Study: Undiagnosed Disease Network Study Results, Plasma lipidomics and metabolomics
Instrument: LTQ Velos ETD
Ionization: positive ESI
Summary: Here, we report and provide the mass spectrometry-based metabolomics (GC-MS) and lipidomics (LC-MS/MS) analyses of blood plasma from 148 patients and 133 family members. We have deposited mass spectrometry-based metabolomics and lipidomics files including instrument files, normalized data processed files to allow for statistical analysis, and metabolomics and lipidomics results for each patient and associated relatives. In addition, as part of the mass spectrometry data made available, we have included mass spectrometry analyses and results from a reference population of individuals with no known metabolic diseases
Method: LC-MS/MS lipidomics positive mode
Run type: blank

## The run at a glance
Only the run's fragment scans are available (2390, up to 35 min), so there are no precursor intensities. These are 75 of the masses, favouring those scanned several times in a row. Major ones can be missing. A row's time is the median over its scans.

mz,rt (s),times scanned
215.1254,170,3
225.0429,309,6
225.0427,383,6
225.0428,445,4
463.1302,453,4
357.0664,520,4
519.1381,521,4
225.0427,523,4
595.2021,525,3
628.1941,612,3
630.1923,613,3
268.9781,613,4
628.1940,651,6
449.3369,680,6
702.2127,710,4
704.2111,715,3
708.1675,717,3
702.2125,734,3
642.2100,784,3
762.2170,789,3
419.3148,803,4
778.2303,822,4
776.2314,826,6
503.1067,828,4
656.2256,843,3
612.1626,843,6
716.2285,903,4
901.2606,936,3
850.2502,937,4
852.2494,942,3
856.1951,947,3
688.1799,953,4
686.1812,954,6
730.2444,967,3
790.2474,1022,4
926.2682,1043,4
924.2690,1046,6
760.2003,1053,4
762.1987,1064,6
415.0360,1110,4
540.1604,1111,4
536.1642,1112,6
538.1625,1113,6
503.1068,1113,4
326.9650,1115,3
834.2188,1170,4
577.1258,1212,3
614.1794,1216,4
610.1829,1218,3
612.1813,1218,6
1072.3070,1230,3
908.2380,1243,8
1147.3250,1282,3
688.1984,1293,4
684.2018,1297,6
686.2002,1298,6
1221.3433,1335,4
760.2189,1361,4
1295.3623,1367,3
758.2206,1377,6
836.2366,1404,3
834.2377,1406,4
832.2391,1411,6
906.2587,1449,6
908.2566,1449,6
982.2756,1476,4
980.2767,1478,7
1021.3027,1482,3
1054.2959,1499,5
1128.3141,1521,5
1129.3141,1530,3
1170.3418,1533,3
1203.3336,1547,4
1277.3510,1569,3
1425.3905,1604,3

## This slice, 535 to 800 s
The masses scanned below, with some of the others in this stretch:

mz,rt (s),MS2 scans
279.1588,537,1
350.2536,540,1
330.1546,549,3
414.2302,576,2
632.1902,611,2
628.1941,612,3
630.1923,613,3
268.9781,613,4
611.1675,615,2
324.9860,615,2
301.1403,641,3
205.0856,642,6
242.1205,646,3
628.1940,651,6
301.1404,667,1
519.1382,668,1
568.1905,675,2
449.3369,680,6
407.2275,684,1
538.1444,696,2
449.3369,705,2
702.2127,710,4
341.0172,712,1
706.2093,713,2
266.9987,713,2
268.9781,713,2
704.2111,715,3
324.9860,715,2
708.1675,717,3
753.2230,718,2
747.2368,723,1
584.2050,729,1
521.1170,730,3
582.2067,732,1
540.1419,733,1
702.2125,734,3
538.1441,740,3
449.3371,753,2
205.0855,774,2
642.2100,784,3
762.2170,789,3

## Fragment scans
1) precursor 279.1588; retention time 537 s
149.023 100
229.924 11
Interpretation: Ion C16H23O4+, likely [M+H]+ of C16H22O4; structure open. Class: Benzene and substituted derivatives.
Annotated peaks:
  149.023 C8H5O3+

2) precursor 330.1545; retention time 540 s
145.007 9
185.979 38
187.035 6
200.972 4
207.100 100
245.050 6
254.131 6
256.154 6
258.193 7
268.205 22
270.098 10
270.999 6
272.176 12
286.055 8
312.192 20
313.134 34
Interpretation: Tentative composition C15H24NO7+.

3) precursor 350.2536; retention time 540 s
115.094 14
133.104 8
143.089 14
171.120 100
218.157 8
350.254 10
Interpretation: Ranked ion formulas (unconfirmed): C18H40NOS2+ 0.11. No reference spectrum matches.

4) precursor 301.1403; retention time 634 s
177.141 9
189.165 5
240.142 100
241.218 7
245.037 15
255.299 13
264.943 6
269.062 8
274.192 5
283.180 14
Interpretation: Ion formula C16H22NaO4+; adduct and structure open. This ion alone may not settle the call. Some main peaks are unassigned, so the spectrum may be mixed.

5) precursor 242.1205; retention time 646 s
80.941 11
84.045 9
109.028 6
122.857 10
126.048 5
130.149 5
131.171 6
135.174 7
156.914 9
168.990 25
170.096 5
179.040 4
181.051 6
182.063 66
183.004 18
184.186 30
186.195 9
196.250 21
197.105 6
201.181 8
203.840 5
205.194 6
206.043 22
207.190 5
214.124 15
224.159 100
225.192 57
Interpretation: Tentative composition C12H20NO2S+. A better scan would help confirm this. Some main peaks are unassigned, so the spectrum may be mixed.

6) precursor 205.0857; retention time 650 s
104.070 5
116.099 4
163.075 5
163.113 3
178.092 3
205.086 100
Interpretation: Tentative composition C12H13O3+.

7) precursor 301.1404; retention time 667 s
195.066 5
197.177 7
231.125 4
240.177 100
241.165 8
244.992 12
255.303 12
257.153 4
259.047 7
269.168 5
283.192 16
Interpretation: Tentative composition C16H22NaO4+. A better scan would help confirm this. Some main peaks are unassigned, so the spectrum may be mixed.

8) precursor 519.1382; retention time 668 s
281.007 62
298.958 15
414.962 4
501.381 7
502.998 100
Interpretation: Reads as siloxane background ion. A better scan would help confirm this.

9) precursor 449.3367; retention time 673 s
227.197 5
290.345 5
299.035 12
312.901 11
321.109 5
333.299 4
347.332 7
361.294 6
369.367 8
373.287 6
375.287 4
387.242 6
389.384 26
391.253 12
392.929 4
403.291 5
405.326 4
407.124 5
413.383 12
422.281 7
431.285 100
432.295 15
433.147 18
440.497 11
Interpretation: Tentative composition C26H45N2O4+. A better scan would help confirm this. Some main peaks are unassigned, so the spectrum may be mixed.

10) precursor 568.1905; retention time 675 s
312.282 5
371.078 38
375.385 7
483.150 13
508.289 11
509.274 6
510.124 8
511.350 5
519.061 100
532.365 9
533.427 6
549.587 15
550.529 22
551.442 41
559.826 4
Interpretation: Reads as siloxane background ion. A better scan would help confirm this.

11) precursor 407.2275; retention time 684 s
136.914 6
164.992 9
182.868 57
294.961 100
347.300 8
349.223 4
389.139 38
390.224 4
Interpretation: Tentative composition C20H39O4S2+. A better scan would help confirm this. Some main peaks are unassigned, so the spectrum may be mixed.

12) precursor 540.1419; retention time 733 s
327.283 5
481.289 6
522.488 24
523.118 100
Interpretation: Losses from the precursor: NH3 to 523.118. Ranked ion formulas (unconfirmed): C23H30N3O8S2+ 0.13. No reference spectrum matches.

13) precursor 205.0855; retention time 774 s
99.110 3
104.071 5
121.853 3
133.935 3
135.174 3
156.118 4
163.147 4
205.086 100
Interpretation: Tentative composition C12H13O3+. A better scan would help confirm this.

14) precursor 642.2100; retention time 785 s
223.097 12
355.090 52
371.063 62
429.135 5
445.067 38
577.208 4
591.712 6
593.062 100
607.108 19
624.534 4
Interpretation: Reads as siloxane background ion. A better scan would help confirm this.

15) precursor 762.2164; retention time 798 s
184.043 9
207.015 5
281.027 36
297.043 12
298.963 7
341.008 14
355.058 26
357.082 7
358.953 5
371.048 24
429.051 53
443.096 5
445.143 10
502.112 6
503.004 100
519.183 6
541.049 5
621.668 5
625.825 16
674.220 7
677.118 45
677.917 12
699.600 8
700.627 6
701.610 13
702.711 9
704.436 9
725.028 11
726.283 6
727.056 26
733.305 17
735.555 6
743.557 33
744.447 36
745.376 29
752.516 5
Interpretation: Reads as siloxane background ion. A better scan would help confirm this.

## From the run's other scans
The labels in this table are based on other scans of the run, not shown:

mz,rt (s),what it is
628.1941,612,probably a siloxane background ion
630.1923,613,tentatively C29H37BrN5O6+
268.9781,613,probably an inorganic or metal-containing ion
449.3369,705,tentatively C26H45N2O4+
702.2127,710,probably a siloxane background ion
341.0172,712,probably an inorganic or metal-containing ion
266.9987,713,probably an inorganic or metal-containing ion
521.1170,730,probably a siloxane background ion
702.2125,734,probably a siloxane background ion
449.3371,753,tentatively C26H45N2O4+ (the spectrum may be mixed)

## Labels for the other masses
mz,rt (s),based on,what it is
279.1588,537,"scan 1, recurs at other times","probably C16H22O4 [M+H]+ (perhaps background, or a peak's tail)"
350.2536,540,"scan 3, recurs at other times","not assigned (perhaps background, or a peak's tail)"
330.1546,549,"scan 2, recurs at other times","tentatively C15H24NO7+ (perhaps background, or a peak's tail)"
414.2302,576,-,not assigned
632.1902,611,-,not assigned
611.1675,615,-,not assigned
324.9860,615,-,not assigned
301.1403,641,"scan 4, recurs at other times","probably C16H22NaO4+ (the spectrum may be mixed) (perhaps background, or a peak's tail)"
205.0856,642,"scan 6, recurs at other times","tentatively C12H13O3+ (perhaps background, or a peak's tail)"
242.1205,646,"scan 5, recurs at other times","tentatively C12H20NO2S+ (the spectrum may be mixed) (perhaps background, or a peak's tail)"
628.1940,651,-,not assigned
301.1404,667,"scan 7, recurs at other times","tentatively C16H22NaO4+ (the spectrum may be mixed) (perhaps background, or a peak's tail)"
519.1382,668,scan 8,probably a siloxane background ion
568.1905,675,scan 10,probably a siloxane background ion
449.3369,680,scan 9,tentatively C26H45N2O4+ (the spectrum may be mixed)
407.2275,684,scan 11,tentatively C20H39O4S2+ (the spectrum may be mixed)
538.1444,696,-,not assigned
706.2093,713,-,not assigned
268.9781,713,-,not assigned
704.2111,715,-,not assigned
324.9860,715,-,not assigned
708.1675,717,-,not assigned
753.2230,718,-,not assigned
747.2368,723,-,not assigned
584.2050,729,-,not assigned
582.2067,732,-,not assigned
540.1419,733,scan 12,not assigned
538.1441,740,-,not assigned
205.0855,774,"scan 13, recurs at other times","tentatively C12H13O3+ (perhaps background, or a peak's tail)"
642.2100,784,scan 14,probably a siloxane background ion
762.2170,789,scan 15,probably a siloxane background ion